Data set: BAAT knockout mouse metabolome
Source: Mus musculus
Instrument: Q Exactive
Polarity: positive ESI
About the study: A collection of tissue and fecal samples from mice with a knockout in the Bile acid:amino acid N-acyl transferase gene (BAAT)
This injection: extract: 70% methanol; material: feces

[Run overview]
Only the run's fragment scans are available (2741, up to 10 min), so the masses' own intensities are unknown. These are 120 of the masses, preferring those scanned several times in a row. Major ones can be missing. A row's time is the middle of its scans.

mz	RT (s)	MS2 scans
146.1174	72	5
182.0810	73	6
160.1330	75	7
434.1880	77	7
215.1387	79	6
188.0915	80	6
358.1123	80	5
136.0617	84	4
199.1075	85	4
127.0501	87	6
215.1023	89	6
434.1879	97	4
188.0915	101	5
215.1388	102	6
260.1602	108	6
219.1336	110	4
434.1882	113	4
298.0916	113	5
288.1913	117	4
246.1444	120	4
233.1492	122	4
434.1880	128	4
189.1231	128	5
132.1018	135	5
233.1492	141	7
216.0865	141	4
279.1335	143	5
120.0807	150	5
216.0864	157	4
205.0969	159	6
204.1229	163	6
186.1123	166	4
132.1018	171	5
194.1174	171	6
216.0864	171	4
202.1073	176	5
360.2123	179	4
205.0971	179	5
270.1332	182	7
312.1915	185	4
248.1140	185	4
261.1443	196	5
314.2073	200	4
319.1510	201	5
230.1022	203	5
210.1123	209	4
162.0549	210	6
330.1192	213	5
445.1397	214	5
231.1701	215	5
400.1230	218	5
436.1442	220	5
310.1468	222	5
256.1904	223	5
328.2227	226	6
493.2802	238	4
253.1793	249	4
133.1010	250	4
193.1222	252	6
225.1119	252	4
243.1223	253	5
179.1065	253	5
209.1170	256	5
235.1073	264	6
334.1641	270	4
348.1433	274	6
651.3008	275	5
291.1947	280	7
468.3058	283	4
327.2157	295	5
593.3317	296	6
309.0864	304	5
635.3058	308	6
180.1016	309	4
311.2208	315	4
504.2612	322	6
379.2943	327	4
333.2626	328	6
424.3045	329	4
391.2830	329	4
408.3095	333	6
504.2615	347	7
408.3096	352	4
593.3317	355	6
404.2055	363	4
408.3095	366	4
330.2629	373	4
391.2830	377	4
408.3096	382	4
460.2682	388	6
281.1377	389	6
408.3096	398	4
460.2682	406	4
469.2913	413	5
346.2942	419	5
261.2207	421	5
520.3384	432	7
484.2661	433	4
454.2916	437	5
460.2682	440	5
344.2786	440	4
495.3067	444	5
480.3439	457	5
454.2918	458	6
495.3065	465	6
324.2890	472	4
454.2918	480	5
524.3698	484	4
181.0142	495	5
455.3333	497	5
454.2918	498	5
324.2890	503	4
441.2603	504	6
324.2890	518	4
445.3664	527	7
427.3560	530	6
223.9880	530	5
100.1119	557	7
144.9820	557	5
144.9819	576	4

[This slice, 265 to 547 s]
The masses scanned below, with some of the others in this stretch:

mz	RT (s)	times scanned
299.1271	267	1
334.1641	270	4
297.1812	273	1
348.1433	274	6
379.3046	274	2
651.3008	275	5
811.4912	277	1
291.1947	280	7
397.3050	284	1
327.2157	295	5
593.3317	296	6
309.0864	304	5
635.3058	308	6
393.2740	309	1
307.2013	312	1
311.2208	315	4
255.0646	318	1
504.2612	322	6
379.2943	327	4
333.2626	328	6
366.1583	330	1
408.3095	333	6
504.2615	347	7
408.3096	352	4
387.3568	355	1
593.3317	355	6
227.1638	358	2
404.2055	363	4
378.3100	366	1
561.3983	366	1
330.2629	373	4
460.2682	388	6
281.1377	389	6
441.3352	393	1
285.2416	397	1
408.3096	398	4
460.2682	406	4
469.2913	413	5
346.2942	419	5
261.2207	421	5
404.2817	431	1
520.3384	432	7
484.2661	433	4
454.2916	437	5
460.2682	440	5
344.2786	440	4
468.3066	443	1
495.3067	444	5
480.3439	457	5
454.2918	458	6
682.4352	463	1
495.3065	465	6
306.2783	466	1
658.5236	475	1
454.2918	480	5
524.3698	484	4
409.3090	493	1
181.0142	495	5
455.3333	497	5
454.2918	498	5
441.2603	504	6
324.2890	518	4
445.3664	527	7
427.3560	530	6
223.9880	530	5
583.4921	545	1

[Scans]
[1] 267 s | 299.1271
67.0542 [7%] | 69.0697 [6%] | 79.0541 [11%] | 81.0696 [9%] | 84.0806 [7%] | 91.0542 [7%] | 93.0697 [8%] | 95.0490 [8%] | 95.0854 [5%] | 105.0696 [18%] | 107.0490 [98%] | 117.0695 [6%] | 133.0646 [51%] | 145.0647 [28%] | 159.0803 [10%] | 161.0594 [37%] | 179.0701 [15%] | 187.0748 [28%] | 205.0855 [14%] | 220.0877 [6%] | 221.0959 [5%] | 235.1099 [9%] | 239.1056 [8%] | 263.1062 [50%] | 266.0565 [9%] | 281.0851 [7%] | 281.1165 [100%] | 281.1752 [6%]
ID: Level 3: C18H18O4 | [M+H]+ | Enterolactone or isomer | O=C1OCC(Cc2cccc(O)c2)C1Cc1cccc(O)c1.
Assigned peaks:
  107.0490 C7H7O+
  133.0646 C9H9O+
  145.0647 C10H9O+
  159.0803 C11H11O+
  161.0594 C10H9O2+
  179.0701 C10H11O3+
  187.0748 C12H11O2+
  205.0855 C12H13O3+ loss of C6H6O
  239.1056 C16H15O2+ loss of C2H4O2
  263.1062 C18H15O2+ loss of 2 H2O
  281.1165 C18H17O3+ loss of H2O

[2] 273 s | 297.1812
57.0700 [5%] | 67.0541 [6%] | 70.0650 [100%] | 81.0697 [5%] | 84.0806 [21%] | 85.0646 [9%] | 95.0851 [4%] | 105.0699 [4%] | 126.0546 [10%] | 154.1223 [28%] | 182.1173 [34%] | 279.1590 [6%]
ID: Tentative composition C15H25N2O4+. Estimated probability 0.67.
Assigned peaks:
  57.0700 C4H9+
  67.0541 C5H7+
  70.0650 C4H8N+
  81.0697 C6H9+
  84.0806 C5H10N+
  85.0646 C5H9O+
  95.0851 C7H11+
  105.0699 C8H9+
  126.0546 C6H8NO2+
  154.1223 C9H16NO+
  182.1173 C10H16NO2+

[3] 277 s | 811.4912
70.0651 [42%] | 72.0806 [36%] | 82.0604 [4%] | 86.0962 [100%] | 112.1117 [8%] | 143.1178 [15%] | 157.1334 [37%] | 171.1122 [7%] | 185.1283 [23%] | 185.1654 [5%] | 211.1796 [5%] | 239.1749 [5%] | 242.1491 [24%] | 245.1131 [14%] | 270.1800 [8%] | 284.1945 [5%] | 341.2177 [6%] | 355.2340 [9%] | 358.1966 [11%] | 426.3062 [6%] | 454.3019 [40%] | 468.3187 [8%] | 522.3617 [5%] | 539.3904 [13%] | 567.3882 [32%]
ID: Ion C38H67N8O11+, likely [M+H]+ of C38H66N8O11; structure open. Estimated probability 0.93.
Assigned peaks:
  70.0651 C4H8N+
  72.0806 C4H10N+
  86.0962 C5H12N+
  112.1117 C7H14N+
  143.1178 C7H15N2O+
  157.1334 C8H17N2O+
  171.1122 C8H15N2O2+
  185.1283 C9H17N2O2+
  185.1654 C10H21N2O+
  211.1796 C12H23N2O+
  239.1749 C13H23N2O2+
  242.1491 C11H20N3O3+
  245.1131 C10H17N2O5+
  270.1800 C13H24N3O3+

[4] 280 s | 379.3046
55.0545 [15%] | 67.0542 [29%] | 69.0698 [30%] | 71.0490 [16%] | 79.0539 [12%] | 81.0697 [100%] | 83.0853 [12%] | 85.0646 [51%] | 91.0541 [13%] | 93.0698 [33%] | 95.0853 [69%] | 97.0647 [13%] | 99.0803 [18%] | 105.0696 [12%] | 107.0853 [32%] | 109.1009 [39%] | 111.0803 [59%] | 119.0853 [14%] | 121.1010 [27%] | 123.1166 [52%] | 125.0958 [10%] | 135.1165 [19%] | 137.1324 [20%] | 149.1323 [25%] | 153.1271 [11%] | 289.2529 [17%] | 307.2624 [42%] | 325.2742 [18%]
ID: Ion C20H43O6+, likely [M+H]+ of C20H42O6; structure open. Estimated probability 0.95.
Assigned peaks:
  55.0545 C4H7+
  67.0542 C5H7+
  69.0698 C5H9+
  71.0490 C4H7O+
  79.0539 C6H7+
  81.0697 C6H9+
  83.0853 C6H11+
  85.0646 C5H9O+
  91.0541 C7H7+
  93.0698 C7H9+
  95.0853 C7H11+
  97.0647 C6H9O+
  99.0803 C6H11O+
  105.0696 C8H9+
  107.0853 C8H11+
  109.1009 C8H13+
  111.0803 C7H11O+
  119.0853 C9H11+
  121.1010 C9H13+
  123.1166 C9H15+
  125.0958 C8H13O+
  135.1165 C10H15+
  137.1324 C10H17+
  149.1323 C11H17+
  153.1271 C10H17O+
  289.2529 C20H33O+
  307.2624 C20H35O2+
  325.2742 C20H37O3+ loss of 3 H2O

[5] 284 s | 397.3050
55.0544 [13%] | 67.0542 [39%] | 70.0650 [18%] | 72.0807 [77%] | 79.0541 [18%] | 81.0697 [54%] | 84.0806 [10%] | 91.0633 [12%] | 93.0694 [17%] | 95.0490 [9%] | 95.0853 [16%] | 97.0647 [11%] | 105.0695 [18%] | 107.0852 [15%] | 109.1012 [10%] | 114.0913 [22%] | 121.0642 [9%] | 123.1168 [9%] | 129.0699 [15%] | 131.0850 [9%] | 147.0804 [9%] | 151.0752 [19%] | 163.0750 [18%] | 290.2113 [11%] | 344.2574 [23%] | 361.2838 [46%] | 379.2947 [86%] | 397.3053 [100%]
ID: The ion is C22H41N2O4+. Possibly formed in the source. Estimated probability 0.99.
Assigned peaks:
  55.0544 C4H7+
  67.0542 C5H7+
  70.0650 C4H8N+
  72.0807 C4H10N+
  79.0541 C6H7+
  81.0697 C6H9+
  84.0806 C5H10N+
  93.0694 C7H9+
  95.0490 C6H7O+
  95.0853 C7H11+
  97.0647 C6H9O+
  105.0695 C8H9+
  107.0852 C8H11+
  109.1012 C8H13+
  114.0913 C6H12NO+
  121.0642 C8H9O+
  123.1168 C9H15+
  129.0699 C10H9+
  131.0850 C10H11+
  147.0804 C10H11O+
  151.0752 C9H11O2+
  163.0750 C10H11O2+
  344.2574 C22H34NO2+ loss of 2 H2O + NH3
  361.2838 C22H37N2O2+ loss of 2 H2O
  379.2947 C22H39N2O3+ loss of H2O
  397.3053 C22H41N2O4+ precursor

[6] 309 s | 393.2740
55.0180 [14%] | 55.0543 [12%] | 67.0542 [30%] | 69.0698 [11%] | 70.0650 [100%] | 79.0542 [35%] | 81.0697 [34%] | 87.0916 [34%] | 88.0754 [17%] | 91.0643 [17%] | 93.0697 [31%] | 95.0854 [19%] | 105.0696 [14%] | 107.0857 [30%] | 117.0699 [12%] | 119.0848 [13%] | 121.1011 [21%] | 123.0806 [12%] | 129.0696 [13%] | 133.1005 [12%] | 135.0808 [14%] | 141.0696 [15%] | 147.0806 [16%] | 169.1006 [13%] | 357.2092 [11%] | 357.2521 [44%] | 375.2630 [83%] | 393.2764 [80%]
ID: The ion is C22H37N2O4+. Estimated probability 0.99.
Assigned peaks:
  55.0180 C3H3O+
  55.0543 C4H7+
  67.0542 C5H7+
  69.0698 C5H9+
  70.0650 C4H8N+
  79.0542 C6H7+
  81.0697 C6H9+
  87.0916 C4H11N2+
  88.0754 C4H10NO+
  93.0697 C7H9+
  95.0854 C7H11+
  105.0696 C8H9+
  107.0857 C8H11+
  117.0699 C9H9+
  119.0848 C9H11+
  121.1011 C9H13+
  123.0806 C8H11O+
  129.0696 C10H9+
  133.1005 C10H13+
  135.0808 C9H11O+
  141.0696 C11H9+
  147.0806 C10H11O+
  169.1006 C13H13+
  357.2521 C22H33N2O2+ loss of 2 H2O
  375.2630 C22H35N2O3+ loss of H2O
  393.2764 C22H37N2O4+ precursor

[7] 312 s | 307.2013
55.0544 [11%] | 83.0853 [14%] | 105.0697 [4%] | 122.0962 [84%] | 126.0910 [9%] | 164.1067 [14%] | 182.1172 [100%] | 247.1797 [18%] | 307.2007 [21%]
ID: Tentative composition C17H27N2O3+. Estimated probability 0.51.
Assigned peaks:
  55.0544 C4H7+
  83.0853 C6H11+
  105.0697 C8H9+
  122.0962 C8H12N+
  126.0910 C7H12NO+
  164.1067 C10H14NO+
  182.1172 C10H16NO2+
  247.1797 C15H23N2O+ loss of C2H4O2
  307.2007 C17H27N2O3+ precursor

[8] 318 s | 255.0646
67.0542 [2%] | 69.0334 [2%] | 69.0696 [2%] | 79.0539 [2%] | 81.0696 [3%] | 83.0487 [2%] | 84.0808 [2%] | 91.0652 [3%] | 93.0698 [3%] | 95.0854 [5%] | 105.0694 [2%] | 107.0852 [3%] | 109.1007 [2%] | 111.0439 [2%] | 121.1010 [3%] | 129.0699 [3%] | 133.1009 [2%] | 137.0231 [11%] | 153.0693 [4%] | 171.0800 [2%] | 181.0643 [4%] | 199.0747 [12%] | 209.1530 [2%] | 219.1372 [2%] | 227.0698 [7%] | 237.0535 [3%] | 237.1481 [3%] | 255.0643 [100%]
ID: The ion is best explained as C15H11O4+.
Assigned peaks:
  69.0334 C4H5O+
  137.0231 C7H5O3+
  153.0693 C12H9+
  171.0800 C12H11O+ loss of C3O3
  181.0643 C13H9O+ loss of C2H2O3
  199.0747 C13H11O2+ loss of C2O2
  227.0698 C14H11O3+ loss of CO
  237.0535 C15H9O3+ loss of H2O
  255.0643 C15H11O4+ precursor

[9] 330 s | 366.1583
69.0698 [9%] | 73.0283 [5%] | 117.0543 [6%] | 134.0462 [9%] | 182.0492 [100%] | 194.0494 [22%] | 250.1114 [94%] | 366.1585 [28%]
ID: Ion C16H24N5O3S+, likely [M+H]+ of C16H23N5O3S; structure open. Estimated probability 0.92. Likely class: Purine nucleosides.
Ranked candidates for C16H23N5O3S [M+H]+:
  CSc1nc(NCC=C(C)C)c2ncn(C3CC(O)C(CO)O3)c2n1 (in silico) (19%)
  not listed (81%)
Assigned peaks:
  69.0698 C5H9+
  73.0283 C3H5O2+
  117.0543 C5H9O3+
  134.0462 C5H4N5+
  182.0492 C6H8N5S+
  194.0494 C7H8N5S+
  250.1114 C11H16N5S+
  366.1585 C16H24N5O3S+ precursor

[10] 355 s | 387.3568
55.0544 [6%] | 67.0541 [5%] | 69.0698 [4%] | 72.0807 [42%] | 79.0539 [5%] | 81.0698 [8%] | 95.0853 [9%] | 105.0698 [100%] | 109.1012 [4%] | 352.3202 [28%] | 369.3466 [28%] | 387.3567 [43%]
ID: Ion C22H47N2O3+, likely [M+H]+ of C22H46N2O3; structure open. Estimated probability 0.93.
Assigned peaks:
  55.0544 C4H7+
  67.0541 C5H7+
  69.0698 C5H9+
  72.0807 C4H10N+
  79.0539 C6H7+
  81.0698 C6H9+
  95.0853 C7H11+
  105.0698 C8H9+
  109.1012 C8H13+
  352.3202 C22H42NO2+ loss of H2O + NH3
  369.3466 C22H45N2O2+ loss of H2O
  387.3567 C22H47N2O3+ precursor

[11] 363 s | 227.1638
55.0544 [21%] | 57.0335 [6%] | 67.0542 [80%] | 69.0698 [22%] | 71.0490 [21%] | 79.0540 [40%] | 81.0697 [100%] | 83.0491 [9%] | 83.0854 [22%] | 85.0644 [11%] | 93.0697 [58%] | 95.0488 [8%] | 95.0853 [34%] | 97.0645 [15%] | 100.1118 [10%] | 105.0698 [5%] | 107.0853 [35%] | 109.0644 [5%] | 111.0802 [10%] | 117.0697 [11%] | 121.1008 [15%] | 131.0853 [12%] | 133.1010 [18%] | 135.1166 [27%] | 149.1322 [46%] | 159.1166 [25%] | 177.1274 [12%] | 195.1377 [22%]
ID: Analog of Jasmonic acid (CCC=CCC1C(=O)CCC1CC(=O)O); mass difference +16.0313, +CH4. 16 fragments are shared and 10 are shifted. That gives C13H22O3 ([M+H]+). The formula is firmer than the structure.
Assigned peaks:
  55.0544 C4H7+
  57.0335 C3H5O+
  67.0542 C5H7+
  69.0698 C5H9+
  71.0490 C4H7O+
  79.0540 C6H7+
  81.0697 C6H9+
  83.0491 C5H7O+
  83.0854 C6H11+
  85.0644 C5H9O+
  93.0697 C7H9+
  95.0488 C6H7O+
  95.0853 C7H11+
  97.0645 C6H9O+
  105.0698 C8H9+
  107.0853 C8H11+
  109.0644 C7H9O+
  111.0802 C7H11O+
  117.0697 C9H9+
  121.1008 C9H13+
  131.0853 C10H11+
  133.1010 C10H13+
  135.1166 C10H15+ loss of C3H8O3
  149.1322 C11H17+ loss of C2H6O3

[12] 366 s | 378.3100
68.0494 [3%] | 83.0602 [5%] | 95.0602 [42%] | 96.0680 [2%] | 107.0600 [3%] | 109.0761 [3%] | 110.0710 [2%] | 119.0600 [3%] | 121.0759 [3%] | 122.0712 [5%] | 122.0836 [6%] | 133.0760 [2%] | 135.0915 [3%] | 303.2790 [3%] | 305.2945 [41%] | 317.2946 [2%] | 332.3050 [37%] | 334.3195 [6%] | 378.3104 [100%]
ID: Formula only (level 4): C22H39N3O2, [M+H]+.
Assigned peaks:
  68.0494 C4H6N+
  83.0602 C4H7N2+
  95.0602 C5H7N2+
  107.0600 C6H7N2+
  109.0761 C6H9N2+
  110.0710 C5H8N3+
  119.0600 C7H7N2+
  121.0759 C7H9N2+
  122.0712 C6H8N3+
  122.0836 C7H10N2+•
  133.0760 C8H9N2+
  135.0915 C8H11N2+
  303.2790 C20H35N2+ loss of C2H5NO2
  305.2945 C20H37N2+ loss of C2H3NO2
  317.2946 C21H37N2+ loss of CH3NO2
  332.3050 C21H38N3+ loss of CH2O2
  378.3104 C22H40N3O2+ precursor

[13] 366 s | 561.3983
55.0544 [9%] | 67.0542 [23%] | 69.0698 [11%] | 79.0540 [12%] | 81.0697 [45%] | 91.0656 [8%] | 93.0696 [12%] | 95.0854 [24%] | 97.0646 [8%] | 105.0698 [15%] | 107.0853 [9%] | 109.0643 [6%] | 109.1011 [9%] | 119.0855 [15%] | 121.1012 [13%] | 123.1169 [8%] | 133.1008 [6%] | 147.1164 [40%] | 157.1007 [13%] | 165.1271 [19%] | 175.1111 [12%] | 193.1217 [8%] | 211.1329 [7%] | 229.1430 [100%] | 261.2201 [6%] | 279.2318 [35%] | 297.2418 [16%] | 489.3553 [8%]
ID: Ion C30H57O9+, likely [M+H]+ of C30H56O9; structure open. Estimated probability 0.96.
Assigned peaks:
  55.0544 C4H7+
  67.0542 C5H7+
  69.0698 C5H9+
  79.0540 C6H7+
  81.0697 C6H9+
  93.0696 C7H9+
  95.0854 C7H11+
  97.0646 C6H9O+
  105.0698 C8H9+
  107.0853 C8H11+
  109.0643 C7H9O+
  109.1011 C8H13+
  119.0855 C9H11+
  121.1012 C9H13+
  123.1169 C9H15+
  133.1008 C10H13+
  147.1164 C11H15+
  157.1007 C12H13+
  165.1271 C11H17O+
  175.1111 C12H15O+
  193.1217 C12H17O2+
  211.1329 C12H19O3+
  229.1430 C12H21O4+
  261.2201 C18H29O+
  279.2318 C18H31O2+
  297.2418 C18H33O3+
  489.3553 C30H49O5+

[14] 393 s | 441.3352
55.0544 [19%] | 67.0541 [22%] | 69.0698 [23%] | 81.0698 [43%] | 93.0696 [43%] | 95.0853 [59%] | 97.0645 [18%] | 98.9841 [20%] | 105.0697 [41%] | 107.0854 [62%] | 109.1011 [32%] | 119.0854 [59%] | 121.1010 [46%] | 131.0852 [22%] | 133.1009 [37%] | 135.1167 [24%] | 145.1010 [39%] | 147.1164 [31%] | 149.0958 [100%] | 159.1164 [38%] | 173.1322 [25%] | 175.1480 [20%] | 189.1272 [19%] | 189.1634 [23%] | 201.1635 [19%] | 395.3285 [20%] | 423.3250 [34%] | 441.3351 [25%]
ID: The ion is C29H45O3+. Estimated probability 0.99.
Assigned peaks:
  55.0544 C4H7+
  67.0541 C5H7+
  69.0698 C5H9+
  81.0698 C6H9+
  93.0696 C7H9+
  95.0853 C7H11+
  97.0645 C6H9O+
  105.0697 C8H9+
  107.0854 C8H11+
  109.1011 C8H13+
  119.0854 C9H11+
  121.1010 C9H13+
  131.0852 C10H11+
  133.1009 C10H13+
  135.1167 C10H15+
  145.1010 C11H13+
  147.1164 C11H15+
  149.0958 C10H13O+
  159.1164 C12H15+
  173.1322 C13H17+
  175.1480 C13H19+
  189.1272 C13H17O+
  189.1634 C14H21+
  201.1635 C15H21+
  423.3250 C29H43O2+ loss of H2O
  441.3351 C29H45O3+ precursor

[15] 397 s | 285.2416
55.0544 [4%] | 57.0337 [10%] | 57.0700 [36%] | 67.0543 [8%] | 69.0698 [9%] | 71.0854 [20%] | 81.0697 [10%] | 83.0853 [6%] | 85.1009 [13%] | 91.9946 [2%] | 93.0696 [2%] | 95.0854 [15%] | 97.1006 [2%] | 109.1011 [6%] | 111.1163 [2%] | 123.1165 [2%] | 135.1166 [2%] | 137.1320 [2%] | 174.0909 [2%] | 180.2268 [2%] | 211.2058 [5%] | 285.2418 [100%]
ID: The ion is C17H33O3+. Estimated probability 1.00. Likely class: Glycerolipids.
Assigned peaks:
  55.0544 C4H7+
  57.0337 C3H5O+
  57.0700 C4H9+
  67.0543 C5H7+
  69.0698 C5H9+
  71.0854 C5H11+
  81.0697 C6H9+
  83.0853 C6H11+
  85.1009 C6H13+
  93.0696 C7H9+
  95.0854 C7H11+
  97.1006 C7H13+
  109.1011 C8H13+
  111.1163 C8H15+
  123.1165 C9H15+
  135.1166 C10H15+
  137.1320 C10H17+
  211.2058 C14H27O+ loss of C3H6O2
  285.2418 C17H33O3+ precursor

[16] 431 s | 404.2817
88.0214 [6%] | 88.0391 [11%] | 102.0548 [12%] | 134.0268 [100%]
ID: Ion C21H42NO4S+; neutral C21H41NO4S, RDBE 2; structure open.
Assigned peaks:
  88.0214 C3H6NS+
  88.0391 C3H6NO2+
  102.0548 C4H8NO2+
  134.0268 C4H8NO2S+

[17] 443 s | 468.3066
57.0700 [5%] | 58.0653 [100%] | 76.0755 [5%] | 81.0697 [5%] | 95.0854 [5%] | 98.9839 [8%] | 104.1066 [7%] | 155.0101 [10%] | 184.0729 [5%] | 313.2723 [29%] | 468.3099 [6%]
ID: The ion is C22H47NO7P+. Estimated probability 0.97. Likely class: Glycerophospholipids.
Assigned peaks:
  57.0700 C4H9+
  58.0653 C3H8N+
  76.0755 C3H10NO+
  81.0697 C6H9+
  95.0854 C7H11+
  98.9839 H4O4P+
  104.1066 C5H14NO+
  155.0101 C3H8O5P+
  184.0729 C5H15NO4P+
  313.2723 C19H37O3+
  468.3099 C22H47NO7P+ precursor

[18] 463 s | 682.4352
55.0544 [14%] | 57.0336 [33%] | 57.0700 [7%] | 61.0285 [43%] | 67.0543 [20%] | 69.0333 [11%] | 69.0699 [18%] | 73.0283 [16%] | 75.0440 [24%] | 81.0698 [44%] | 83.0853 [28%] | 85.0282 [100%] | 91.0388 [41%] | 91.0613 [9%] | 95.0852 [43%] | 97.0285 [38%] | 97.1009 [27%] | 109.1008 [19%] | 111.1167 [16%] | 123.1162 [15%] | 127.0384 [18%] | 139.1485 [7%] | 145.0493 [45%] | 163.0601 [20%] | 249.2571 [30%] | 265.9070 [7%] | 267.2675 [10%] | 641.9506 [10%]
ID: Ion C33H64NO13+, likely [M+NH4]+ of C33H60O13; structure open. Estimated probability 0.91.
Assigned peaks:
  55.0544 C4H7+
  57.0336 C3H5O+
  57.0700 C4H9+
  61.0285 C2H5O2+
  67.0543 C5H7+
  69.0333 C4H5O+
  69.0699 C5H9+
  73.0283 C3H5O2+
  75.0440 C3H7O2+
  81.0698 C6H9+
  83.0853 C6H11+
  85.0282 C4H5O2+
  91.0388 C3H7O3+
  95.0852 C7H11+
  97.0285 C5H5O2+
  97.1009 C7H13+
  109.1008 C8H13+
  111.1167 C8H15+
  123.1162 C9H15+
  127.0384 C6H7O3+
  139.1485 C10H19+
  145.0493 C6H9O4+
  163.0601 C6H11O5+
  249.2571 C18H33+
  267.2675 C18H35O+

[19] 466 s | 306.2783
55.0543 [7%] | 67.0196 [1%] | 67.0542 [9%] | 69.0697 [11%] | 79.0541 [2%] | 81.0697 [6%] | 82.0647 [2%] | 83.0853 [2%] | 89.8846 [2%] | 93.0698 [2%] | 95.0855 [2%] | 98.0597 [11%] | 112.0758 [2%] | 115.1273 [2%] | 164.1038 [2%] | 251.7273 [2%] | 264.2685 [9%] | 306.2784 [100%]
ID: The ion is C20H36NO+. Estimated probability 0.99.
Ranked candidates for C20H35NO [M+H]+:
  2-[(8Z,11Z)-heptadeca-8,11-dienyl]-4,5-dihydro-1,3-oxazole, CCCCCC=CCC=CCCCCCCCC1=NCCO1 (40%)
  not listed (60%)
Assigned peaks:
  55.0543 C4H7+
  67.0542 C5H7+
  69.0697 C5H9+
  79.0541 C6H7+
  81.0697 C6H9+
  82.0647 C5H8N+
  83.0853 C6H11+
  93.0698 C7H9+
  95.0855 C7H11+
  98.0597 C5H8NO+
  112.0758 C6H10NO+
  264.2685 C18H34N+ loss of C2H2O
  306.2784 C20H36NO+ precursor

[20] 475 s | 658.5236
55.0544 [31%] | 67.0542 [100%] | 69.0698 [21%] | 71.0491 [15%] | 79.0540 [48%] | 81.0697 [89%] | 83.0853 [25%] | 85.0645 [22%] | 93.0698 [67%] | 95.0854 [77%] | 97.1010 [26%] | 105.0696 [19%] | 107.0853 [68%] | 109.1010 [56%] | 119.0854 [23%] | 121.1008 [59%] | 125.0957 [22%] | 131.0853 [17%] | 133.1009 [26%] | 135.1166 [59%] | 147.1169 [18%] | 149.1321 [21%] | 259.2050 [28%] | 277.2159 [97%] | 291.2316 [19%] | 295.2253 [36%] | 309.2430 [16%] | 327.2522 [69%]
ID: Ion C37H72NO8+, likely [M+NH4]+ of C37H68O8; structure open. Estimated probability 0.93.
Assigned peaks:
  55.0544 C4H7+
  67.0542 C5H7+
  69.0698 C5H9+
  71.0491 C4H7O+
  79.0540 C6H7+
  81.0697 C6H9+
  83.0853 C6H11+
  85.0645 C5H9O+
  93.0698 C7H9+
  95.0854 C7H11+
  97.1010 C7H13+
  105.0696 C8H9+
  107.0853 C8H11+
  109.1010 C8H13+
  119.0854 C9H11+
  121.1008 C9H13+
  125.0957 C8H13O+
  131.0853 C10H11+
  133.1009 C10H13+
  135.1166 C10H15+
  147.1169 C11H15+
  149.1321 C11H17+
  259.2050 C18H27O+
  277.2159 C18H29O2+
  291.2316 C19H31O2+
  295.2253 C18H31O3+
  309.2430 C19H33O3+
  327.2522 C19H35O4+

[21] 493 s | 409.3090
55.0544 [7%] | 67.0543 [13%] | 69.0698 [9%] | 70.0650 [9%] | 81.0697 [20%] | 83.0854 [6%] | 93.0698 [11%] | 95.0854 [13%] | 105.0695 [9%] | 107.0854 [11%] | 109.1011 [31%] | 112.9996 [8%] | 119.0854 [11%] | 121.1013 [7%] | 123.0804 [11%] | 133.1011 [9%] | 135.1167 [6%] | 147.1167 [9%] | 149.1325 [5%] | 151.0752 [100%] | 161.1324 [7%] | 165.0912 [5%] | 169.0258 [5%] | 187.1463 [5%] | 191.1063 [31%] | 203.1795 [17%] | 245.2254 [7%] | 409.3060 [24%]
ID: The ion is C28H41O2+. Estimated probability 1.00.
Assigned peaks:
  55.0544 C4H7+
  67.0543 C5H7+
  69.0698 C5H9+
  81.0697 C6H9+
  83.0854 C6H11+
  93.0698 C7H9+
  95.0854 C7H11+
  105.0695 C8H9+
  107.0854 C8H11+
  109.1011 C8H13+
  119.0854 C9H11+
  121.1013 C9H13+
  123.0804 C8H11O+
  133.1011 C10H13+
  135.1167 C10H15+
  147.1167 C11H15+
  149.1325 C11H17+
  151.0752 C9H11O2+
  161.1324 C12H17+
  165.0912 C10H13O2+
  191.1063 C12H15O2+
  203.1795 C15H23+
  245.2254 C18H29+
  409.3060 C28H41O2+ precursor

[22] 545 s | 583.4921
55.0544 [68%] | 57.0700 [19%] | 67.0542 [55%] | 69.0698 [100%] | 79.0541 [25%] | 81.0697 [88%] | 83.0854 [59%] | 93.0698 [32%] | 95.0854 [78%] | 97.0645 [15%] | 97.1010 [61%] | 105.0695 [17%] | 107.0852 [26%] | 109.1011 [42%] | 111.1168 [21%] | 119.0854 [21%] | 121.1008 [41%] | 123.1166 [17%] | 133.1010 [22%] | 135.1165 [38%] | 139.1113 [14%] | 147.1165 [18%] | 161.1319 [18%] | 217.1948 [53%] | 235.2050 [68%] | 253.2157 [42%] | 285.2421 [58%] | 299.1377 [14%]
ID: Level 4: C35H66O6 | [M+H]+.
Assigned peaks:
  55.0544 C4H7+
  57.0700 C4H9+
  67.0542 C5H7+
  69.0698 C5H9+
  79.0541 C6H7+
  81.0697 C6H9+
  83.0854 C6H11+
  93.0698 C7H9+
  95.0854 C7H11+
  97.0645 C6H9O+
  97.1010 C7H13+
  105.0695 C8H9+
  107.0852 C8H11+
  109.1011 C8H13+
  111.1168 C8H15+
  119.0854 C9H11+
  121.1008 C9H13+
  123.1166 C9H15+
  133.1010 C10H13+
  135.1165 C10H15+
  139.1113 C9H15O+
  147.1165 C11H15+
  161.1319 C12H17+
  217.1948 C16H25+
  235.2050 C16H27O+
  253.2157 C16H29O2+
  285.2421 C17H33O3+

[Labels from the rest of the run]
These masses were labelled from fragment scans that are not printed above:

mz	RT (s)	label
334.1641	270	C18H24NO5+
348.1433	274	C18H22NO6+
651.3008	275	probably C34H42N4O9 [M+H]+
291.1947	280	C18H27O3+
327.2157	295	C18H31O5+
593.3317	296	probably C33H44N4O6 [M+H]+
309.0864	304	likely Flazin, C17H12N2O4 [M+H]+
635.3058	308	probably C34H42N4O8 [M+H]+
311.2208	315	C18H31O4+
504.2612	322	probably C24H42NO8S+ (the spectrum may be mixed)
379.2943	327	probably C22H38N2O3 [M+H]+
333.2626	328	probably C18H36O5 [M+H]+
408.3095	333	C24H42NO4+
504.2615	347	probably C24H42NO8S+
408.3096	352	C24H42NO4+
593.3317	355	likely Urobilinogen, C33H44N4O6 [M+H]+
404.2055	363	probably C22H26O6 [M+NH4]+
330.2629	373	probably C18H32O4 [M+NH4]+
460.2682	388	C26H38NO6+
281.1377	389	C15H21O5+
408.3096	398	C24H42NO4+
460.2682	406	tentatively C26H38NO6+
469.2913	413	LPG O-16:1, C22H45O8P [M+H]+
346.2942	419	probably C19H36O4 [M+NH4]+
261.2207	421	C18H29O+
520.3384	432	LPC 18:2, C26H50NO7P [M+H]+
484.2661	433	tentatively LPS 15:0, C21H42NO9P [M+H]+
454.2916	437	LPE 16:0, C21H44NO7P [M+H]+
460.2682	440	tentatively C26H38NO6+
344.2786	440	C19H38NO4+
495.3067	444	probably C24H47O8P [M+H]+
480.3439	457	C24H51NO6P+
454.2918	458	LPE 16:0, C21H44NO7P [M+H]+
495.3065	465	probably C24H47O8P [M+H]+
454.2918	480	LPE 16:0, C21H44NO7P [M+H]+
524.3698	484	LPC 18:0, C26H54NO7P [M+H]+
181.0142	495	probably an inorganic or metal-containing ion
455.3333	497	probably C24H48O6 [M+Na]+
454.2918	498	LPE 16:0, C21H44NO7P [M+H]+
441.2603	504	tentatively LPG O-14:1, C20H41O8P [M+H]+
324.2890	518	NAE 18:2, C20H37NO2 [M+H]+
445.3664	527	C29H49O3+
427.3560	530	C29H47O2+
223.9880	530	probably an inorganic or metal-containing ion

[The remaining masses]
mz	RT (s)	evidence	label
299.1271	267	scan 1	tentatively Enterolactone or an isomer, C18H18O4 [M+H]+
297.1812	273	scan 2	tentatively C15H25N2O4+
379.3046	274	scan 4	probably C20H42O6 [M+H]+
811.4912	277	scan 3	probably C38H66N8O11 [M+H]+
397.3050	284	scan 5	C22H41N2O4+
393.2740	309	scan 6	C22H37N2O4+
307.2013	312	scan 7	tentatively C17H27N2O3+
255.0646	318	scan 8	C15H11O4+
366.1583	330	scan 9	probably C16H23N5O3S [M+H]+
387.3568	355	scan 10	probably C22H46N2O3 [M+H]+
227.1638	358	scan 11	probably C13H22O3 [M+H]+
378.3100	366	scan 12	probably C22H39N3O2 [M+H]+
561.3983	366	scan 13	probably C30H56O9 [M+H]+
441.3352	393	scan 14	C29H45O3+
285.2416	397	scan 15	C17H33O3+
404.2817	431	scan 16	C21H42NO4S+
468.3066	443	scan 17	C22H47NO7P+
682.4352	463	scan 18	probably C33H60O13 [M+NH4]+
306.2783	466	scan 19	C20H36NO+
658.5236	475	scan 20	probably C37H68O8 [M+NH4]+
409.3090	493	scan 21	C28H41O2+
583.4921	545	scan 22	probably C35H66O6 [M+H]+